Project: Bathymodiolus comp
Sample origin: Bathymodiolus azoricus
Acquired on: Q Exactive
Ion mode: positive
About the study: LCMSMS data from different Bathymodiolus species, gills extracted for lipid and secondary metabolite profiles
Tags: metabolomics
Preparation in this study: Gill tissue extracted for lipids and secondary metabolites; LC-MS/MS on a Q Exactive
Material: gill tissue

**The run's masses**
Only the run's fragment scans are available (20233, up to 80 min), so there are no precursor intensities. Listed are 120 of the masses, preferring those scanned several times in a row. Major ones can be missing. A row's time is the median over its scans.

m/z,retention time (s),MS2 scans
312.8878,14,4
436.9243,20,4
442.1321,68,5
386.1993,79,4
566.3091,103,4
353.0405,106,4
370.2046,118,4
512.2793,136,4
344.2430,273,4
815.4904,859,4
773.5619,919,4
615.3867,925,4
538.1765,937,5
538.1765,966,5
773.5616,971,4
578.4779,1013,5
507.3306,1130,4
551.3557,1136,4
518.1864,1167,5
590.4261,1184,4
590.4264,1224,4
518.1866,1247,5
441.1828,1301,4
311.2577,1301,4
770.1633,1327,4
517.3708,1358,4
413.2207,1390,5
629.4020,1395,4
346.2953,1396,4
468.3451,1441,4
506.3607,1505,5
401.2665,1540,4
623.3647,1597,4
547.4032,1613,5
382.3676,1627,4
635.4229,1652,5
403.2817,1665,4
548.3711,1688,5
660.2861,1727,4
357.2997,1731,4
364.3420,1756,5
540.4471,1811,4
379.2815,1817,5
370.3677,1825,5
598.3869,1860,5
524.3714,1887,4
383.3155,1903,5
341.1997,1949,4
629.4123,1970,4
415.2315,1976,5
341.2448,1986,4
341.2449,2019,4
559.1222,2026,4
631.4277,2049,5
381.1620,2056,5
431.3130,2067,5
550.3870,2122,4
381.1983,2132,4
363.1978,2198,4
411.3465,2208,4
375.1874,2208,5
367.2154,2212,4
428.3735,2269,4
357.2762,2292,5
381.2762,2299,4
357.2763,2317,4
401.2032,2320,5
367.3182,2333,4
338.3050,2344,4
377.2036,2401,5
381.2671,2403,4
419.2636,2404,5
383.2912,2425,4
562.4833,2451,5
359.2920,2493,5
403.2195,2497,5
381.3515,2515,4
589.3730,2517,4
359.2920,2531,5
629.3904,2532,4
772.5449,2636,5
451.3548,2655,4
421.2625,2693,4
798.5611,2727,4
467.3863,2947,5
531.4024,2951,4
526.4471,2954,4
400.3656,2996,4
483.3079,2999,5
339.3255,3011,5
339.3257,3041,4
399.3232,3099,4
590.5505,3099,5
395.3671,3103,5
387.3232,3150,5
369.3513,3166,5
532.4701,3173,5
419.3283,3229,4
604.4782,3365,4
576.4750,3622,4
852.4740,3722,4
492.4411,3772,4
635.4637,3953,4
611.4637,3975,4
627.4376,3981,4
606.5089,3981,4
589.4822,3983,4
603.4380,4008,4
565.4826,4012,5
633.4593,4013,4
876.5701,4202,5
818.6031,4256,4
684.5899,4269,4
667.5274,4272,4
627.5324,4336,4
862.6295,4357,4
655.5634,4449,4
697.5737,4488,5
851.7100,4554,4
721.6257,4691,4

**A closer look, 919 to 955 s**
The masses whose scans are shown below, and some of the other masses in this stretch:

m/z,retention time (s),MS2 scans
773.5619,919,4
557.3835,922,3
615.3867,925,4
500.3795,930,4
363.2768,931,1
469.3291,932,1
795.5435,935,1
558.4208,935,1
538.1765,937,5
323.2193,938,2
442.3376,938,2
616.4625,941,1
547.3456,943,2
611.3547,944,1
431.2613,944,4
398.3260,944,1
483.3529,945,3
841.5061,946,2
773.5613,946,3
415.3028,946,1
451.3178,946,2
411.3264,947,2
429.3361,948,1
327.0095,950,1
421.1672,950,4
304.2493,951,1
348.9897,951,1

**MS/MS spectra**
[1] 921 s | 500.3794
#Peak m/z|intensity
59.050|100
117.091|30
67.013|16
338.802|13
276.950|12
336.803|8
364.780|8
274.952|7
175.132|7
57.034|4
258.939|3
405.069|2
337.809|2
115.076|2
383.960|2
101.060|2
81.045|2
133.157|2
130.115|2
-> [M+NH4]+ of C24H50O9: PPG (8), CC(O)COC(C)COC(C)COC(C)COC(C)COC(C)COC(C)COC(C)CO, or an isomer much like it. Confidence 0.96. Class: Organooxygen compounds.
Possible structures for C24H50O9 [M+NH4]+ (probability):
  PPG (8), CC(O)COC(C)COC(C)COC(C)COC(C)COC(C)COC(C)COC(C)CO: 0.40
  CC(O)COC(C)COC(C)COC(C)COCC(C)OCC(C)OCC(C)OCC(C)O: 0.10
  not listed: 0.50

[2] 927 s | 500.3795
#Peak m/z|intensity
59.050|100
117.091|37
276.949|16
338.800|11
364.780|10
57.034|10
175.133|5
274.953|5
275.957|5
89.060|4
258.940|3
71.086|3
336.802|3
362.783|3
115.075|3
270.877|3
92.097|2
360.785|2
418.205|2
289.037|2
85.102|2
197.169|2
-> [M+NH4]+ of C24H50O9: PPG (8), CC(O)COC(C)COC(C)COC(C)COC(C)COC(C)COC(C)COC(C)CO, or an isomer much like it. Confidence 0.96. Class: Organooxygen compounds.
Possible structures for C24H50O9 [M+NH4]+ (probability):
  PPG (8), CC(O)COC(C)COC(C)COC(C)COC(C)COC(C)COC(C)COC(C)CO: 0.40
  CC(O)COC(C)COC(C)COC(C)COCC(C)OCC(C)OCC(C)OCC(C)O: 0.10
  not listed: 0.50

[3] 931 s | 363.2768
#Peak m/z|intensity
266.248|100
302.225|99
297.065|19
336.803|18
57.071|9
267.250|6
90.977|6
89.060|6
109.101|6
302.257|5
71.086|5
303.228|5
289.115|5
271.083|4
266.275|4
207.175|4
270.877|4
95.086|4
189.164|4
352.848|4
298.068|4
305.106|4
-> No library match. Formula: undetermined. Low-mass fragments fit 109.101 C8H13+, 89.060 C4H9O2+.

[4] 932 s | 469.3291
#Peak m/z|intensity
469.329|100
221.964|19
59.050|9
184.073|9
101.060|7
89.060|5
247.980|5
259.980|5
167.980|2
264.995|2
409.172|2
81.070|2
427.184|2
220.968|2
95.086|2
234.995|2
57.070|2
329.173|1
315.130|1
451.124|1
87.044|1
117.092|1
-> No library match. Formula: undetermined. Low-mass fragments fit 101.060 C5H9O2+, 95.086 C7H11+, 89.060 C4H9O2+, 81.070 C6H9+, 57.070 C4H9+.

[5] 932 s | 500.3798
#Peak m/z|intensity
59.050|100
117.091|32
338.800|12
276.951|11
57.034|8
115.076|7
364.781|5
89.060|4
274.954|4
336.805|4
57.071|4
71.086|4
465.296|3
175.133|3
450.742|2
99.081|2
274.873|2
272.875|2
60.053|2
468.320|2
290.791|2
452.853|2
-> Assigned ions: 117.091 C6H13O2+, 59.050 C3H7O+. [M+NH4]+ of C24H50O9: PPG (8), CC(O)COC(C)COC(C)COC(C)COC(C)COC(C)COC(C)COC(C)CO, or an isomer much like it. Confidence 0.97. Class: Organooxygen compounds.
Possible structures for C24H50O9 [M+NH4]+ (probability):
  PPG (8), CC(O)COC(C)COC(C)COC(C)COC(C)COC(C)COC(C)COC(C)CO: 0.40
  CC(O)COC(C)COC(C)COC(C)COCC(C)OCC(C)OCC(C)OCC(C)O: 0.10
  not listed: 0.50

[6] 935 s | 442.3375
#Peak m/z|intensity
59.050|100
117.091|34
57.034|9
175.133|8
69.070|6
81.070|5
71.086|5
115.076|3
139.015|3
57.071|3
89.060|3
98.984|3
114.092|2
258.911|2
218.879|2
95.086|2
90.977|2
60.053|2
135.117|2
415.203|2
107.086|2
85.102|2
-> Fragments: 175.133 C9H19O3+, 117.091 C6H13O2+, 59.050 C3H7O+, 57.034 C3H5O+. [M+NH4]+ of C21H44O8: PPG (7), CC(O)COC(C)COC(C)COC(C)COC(C)COC(C)COC(C)CO, or an isomer much like it. Confidence 0.91. Class: Organooxygen compounds.
Possible structures for C21H44O8 [M+NH4]+ (probability):
  PPG (7), CC(O)COC(C)COC(C)COC(C)COC(C)COC(C)COC(C)CO: 0.33
  CC(O)COCC(C)OCC(C)OCC(C)OCC(C)OCC(C)OCC(C)O: 0.06
  not listed: 0.61

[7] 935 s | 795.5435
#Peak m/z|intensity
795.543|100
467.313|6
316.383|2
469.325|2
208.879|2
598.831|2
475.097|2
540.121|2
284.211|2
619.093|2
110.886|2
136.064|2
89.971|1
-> Best ion formula, uncertain: C39H80NaO14+. Another ion of the same compound would help confirm this.

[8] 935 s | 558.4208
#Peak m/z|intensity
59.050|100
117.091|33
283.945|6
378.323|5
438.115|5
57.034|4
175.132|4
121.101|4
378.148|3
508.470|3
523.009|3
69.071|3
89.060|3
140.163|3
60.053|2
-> [M+NH4]+ of C27H56O10: PPG (9), CC(O)COC(C)COC(C)COC(C)COC(C)COC(C)COC(C)COC(C)COC(C)CO, or an isomer much like it. Confidence 0.91. Class: Organooxygen compounds.
Possible structures for C27H56O10 [M+NH4]+ (probability):
  PPG (9), CC(O)COC(C)COC(C)COC(C)COC(C)COC(C)COC(C)COC(C)COC(C)CO: 0.48
  not listed: 0.52

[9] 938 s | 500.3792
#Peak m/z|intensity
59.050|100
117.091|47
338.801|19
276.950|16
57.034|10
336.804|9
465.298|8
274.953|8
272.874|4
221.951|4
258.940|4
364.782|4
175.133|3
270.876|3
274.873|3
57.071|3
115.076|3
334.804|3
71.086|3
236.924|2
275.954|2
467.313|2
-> [M+NH4]+ of C24H50O9: PPG (8), CC(O)COC(C)COC(C)COC(C)COC(C)COC(C)COC(C)COC(C)CO, or an isomer much like it. Confidence 0.97. Class: Organooxygen compounds.
Possible structures for C24H50O9 [M+NH4]+ (probability):
  PPG (8), CC(O)COC(C)COC(C)COC(C)COC(C)COC(C)COC(C)COC(C)CO: 0.40
  CC(O)COC(C)COC(C)COC(C)COCC(C)OCC(C)OCC(C)OCC(C)O: 0.10
  not listed: 0.50

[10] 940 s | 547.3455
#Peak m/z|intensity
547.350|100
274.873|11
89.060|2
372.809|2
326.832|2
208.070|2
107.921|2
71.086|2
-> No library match. Formula: undetermined. Low-mass fragments fit 89.060 C4H9O2+, 71.086 C5H11+.

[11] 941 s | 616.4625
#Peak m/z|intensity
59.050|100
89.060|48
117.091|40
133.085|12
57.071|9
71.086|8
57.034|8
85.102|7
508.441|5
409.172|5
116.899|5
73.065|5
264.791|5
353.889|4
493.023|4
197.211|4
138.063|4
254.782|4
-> [M+NH4]+ of C30H62O11: PPG (10), CC(O)COC(C)COC(C)COC(C)COC(C)COC(C)COC(C)COC(C)COC(C)COC(C)CO, or an isomer much like it. Confidence 0.95. Class: Organooxygen compounds.
Possible structures for C30H62O11 [M+NH4]+ (probability):
  PPG (10), CC(O)COC(C)COC(C)COC(C)COC(C)COC(C)COC(C)COC(C)COC(C)COC(C)CO: 0.34
  not listed: 0.66

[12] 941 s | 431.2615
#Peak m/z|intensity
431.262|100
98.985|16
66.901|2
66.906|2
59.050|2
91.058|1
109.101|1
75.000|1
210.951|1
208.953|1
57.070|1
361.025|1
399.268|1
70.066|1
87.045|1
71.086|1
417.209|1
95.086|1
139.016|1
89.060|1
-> The ion is C20H40NaO8+. Another ion of the same compound would help confirm this. Confidence 0.91.

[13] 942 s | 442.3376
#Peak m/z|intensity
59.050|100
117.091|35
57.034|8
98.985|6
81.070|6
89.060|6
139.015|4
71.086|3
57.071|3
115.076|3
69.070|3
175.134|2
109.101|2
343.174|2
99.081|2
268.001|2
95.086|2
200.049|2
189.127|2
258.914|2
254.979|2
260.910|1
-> [M+NH4]+ of C21H44O8: PPG (7), CC(O)COC(C)COC(C)COC(C)COC(C)COC(C)COC(C)CO, or an isomer much like it. Confidence 0.92. Class: Organooxygen compounds.
Possible structures for C21H44O8 [M+NH4]+ (probability):
  PPG (7), CC(O)COC(C)COC(C)COC(C)COC(C)COC(C)COC(C)CO: 0.33
  CC(O)COCC(C)OCC(C)OCC(C)OCC(C)OCC(C)OCC(C)O: 0.06
  not listed: 0.61

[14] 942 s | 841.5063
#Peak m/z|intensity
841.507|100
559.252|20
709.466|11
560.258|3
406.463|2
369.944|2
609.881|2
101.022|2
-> Peaks explained: 709.466 C41H66NaO8+, 559.252 C28H40NaO10+, 101.022 C2H6NaO3+. C46H74NaO12+; most likely C46H74O12 as [M+Na]+. No structure assigned. Confidence 0.92. Class: Steroids and steroid derivatives.

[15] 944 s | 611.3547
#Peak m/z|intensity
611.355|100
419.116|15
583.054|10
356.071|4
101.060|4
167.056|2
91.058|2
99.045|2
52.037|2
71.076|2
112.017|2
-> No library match. Formula: undetermined. Low-mass fragments fit 101.060 C5H9O2+, 99.045 C5H7O2+.

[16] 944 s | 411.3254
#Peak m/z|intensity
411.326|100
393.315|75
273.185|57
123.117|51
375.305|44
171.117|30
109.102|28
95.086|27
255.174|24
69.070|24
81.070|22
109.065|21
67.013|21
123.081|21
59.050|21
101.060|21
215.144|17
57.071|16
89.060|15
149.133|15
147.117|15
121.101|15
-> The ion is C28H43O2+. Confidence 1.00.

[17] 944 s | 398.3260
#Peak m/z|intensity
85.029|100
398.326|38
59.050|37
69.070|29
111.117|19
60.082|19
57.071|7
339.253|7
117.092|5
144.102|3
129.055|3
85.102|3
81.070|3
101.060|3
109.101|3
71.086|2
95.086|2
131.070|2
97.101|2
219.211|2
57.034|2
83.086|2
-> CAR 16:1, C23H43NO4, [M+H]+; acylcarnitine by its class-specific fragments.

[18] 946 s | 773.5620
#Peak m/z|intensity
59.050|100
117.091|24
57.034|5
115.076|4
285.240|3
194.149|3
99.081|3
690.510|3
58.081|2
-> Assigned ions: 117.091 C6H13O2+, 115.076 C6H11O2+, 59.050 C3H7O+, 57.034 C3H5O+. [M+H]+ of C39H80O14, probably CC(O)COC(C)COC(C)COC(C)COC(C)COC(C)COC(C)COC(C)COC(C)COC(C)COC(C)COC(C)COC(C)CO. Confidence 0.77. Class: Organooxygen compounds.
Possible structures for C39H80O14 [M+H]+ (probability):
  CC(O)COC(C)COC(C)COC(C)COC(C)COC(C)COC(C)COC(C)COC(C)COC(C)COC(C)COC(C)COC(C)CO: 0.77
  not listed: 0.23

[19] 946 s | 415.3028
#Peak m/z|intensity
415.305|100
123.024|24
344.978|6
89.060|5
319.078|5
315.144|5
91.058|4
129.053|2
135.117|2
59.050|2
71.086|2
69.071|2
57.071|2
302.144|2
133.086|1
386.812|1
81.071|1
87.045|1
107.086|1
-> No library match. Formula: undetermined. Low-mass fragments fit 135.117 C10H15+, 133.086 C6H13O3+, 89.060 C4H9O2+, 71.086 C5H11+.

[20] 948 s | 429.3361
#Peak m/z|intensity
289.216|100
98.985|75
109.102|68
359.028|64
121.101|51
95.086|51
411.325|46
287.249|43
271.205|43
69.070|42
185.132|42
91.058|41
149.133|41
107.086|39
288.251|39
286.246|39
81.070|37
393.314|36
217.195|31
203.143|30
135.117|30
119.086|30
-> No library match. Formula: undetermined. Low-mass fragments fit 149.133 C11H17+, 121.101 C9H13+, 109.102 C8H13+, 95.086 C7H11+, 69.070 C5H9+.

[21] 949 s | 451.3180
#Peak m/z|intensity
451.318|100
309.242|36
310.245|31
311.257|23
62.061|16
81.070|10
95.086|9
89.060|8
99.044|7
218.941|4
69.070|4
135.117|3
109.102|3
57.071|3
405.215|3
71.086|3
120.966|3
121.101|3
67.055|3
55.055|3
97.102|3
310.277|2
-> C28H44NaO3+; most likely C28H44O3 as [M+Na]+. No structure assigned. Another ion of the same compound would help confirm this. Confidence 0.75.

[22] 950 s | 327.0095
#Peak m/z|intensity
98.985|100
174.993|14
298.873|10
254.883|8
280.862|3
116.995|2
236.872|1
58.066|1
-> Best ion formula, uncertain: C9H19Cl3O4P+.

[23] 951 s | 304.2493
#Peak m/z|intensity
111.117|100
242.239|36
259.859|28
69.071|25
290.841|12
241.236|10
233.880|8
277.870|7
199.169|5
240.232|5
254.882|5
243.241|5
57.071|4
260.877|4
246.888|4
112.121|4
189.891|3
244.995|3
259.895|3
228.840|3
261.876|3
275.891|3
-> Tentatively 2,2,4-Trimethyl-1,3-pentadienol diisobutyrate, CC(C)C(=O)OCC(C)(C)C(OC(=O)C(C)C)C(C)C (C16H30O4, [M+NH4]+). Confidence 0.69.
Possible structures for C16H30O4 [M+NH4]+ (probability):
  2,2,4-Trimethyl-1,3-pentadienol diisobutyrate, CC(C)C(=O)OCC(C)(C)C(OC(=O)C(C)C)C(C)C: 0.69
  (3-butanoyloxy-2,2,4-trimethylpentyl) butanoate, CCCC(=O)OCC(C)(C)C(OC(=O)CCC)C(C)C: 0.05
  not listed: 0.26

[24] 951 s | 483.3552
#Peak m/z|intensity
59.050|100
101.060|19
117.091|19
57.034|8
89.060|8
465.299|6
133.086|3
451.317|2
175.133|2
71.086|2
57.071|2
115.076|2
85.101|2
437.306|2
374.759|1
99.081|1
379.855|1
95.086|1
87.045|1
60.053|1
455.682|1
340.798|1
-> Tentatively PPG (8), CC(O)COC(C)COC(C)COC(C)COC(C)COC(C)COC(C)COC(C)CO (C24H50O9, [M+H]+). Confidence 0.57. Class: Organooxygen compounds.
Possible structures for C24H50O9 [M+H]+ (probability):
  PPG (8), CC(O)COC(C)COC(C)COC(C)COC(C)COC(C)COC(C)COC(C)CO: 0.57
  not listed: 0.43

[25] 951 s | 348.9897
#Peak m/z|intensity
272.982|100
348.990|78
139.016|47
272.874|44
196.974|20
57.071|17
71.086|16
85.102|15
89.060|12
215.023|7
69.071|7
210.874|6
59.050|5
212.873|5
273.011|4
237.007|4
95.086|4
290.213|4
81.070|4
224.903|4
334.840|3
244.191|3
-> The ion is C9H18Cl3NaO4P+.

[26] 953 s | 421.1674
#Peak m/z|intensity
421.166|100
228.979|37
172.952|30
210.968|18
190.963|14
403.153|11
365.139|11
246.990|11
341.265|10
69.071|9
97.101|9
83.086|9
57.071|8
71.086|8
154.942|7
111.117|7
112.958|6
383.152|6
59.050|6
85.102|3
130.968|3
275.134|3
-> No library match. Formula: undetermined. Low-mass fragments fit 97.101 C7H13+, 83.086 C6H11+, 71.086 C5H11+, 69.071 C5H9+, 57.071 C4H9+.

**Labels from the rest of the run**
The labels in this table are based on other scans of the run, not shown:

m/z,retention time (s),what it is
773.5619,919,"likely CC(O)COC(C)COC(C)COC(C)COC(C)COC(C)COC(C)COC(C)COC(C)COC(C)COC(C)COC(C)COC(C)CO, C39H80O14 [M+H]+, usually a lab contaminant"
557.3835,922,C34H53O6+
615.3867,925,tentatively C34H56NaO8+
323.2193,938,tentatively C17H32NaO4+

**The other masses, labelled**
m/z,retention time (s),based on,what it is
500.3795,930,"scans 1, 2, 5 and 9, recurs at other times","PPG (8) or an isomer, C24H50O9 [M+NH4]+, usually a lab contaminant (perhaps background, or a peak's tail)"
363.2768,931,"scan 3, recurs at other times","unassigned (perhaps background, or a peak's tail)"
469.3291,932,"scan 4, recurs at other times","unassigned (perhaps background, or a peak's tail)"
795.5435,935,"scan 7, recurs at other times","tentatively C39H80NaO14+ (perhaps background, or a peak's tail)"
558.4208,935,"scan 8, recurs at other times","PPG (9) or an isomer, C27H56O10 [M+NH4]+, usually a lab contaminant (perhaps background, or a peak's tail)"
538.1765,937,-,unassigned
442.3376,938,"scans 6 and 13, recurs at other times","PPG (7) or an isomer, C21H44O8 [M+NH4]+, usually a lab contaminant (perhaps background, or a peak's tail)"
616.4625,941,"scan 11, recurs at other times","PPG (10) or an isomer, C30H62O11 [M+NH4]+, usually a lab contaminant (perhaps background, or a peak's tail)"
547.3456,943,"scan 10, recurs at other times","unassigned (perhaps background, or a peak's tail)"
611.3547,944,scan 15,unassigned
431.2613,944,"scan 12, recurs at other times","probably C20H40NaO8+ (perhaps background, or a peak's tail)"
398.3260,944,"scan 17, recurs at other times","CAR 16:1, C23H43NO4 [M+H]+ (perhaps background, or a peak's tail)"
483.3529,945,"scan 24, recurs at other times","tentatively PPG (8), C24H50O9 [M+H]+, usually a lab contaminant (perhaps background, or a peak's tail)"
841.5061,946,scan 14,probably C46H74O12 [M+Na]+
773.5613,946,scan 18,"likely CC(O)COC(C)COC(C)COC(C)COC(C)COC(C)COC(C)COC(C)COC(C)COC(C)COC(C)COC(C)COC(C)CO, C39H80O14 [M+H]+, usually a lab contaminant"
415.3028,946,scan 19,unassigned
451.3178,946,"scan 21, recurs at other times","probably C28H44O3 [M+Na]+ (perhaps background, or a peak's tail)"
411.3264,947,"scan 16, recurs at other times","C28H43O2+ (perhaps background, or a peak's tail)"
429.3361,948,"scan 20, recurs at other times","unassigned (perhaps background, or a peak's tail)"
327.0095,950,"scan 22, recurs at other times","tentatively C9H19Cl3O4P+ (perhaps background, or a peak's tail)"
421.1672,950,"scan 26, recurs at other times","unassigned (perhaps background, or a peak's tail)"
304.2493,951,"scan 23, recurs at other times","tentatively 2,2,4-Trimethyl-1,3-pentadienol diisobutyrate, C16H30O4 [M+NH4]+, usually a lab contaminant (perhaps background, or a peak's tail)"
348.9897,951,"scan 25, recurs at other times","probably C9H18Cl3NaO4P+ (perhaps background, or a peak's tail)"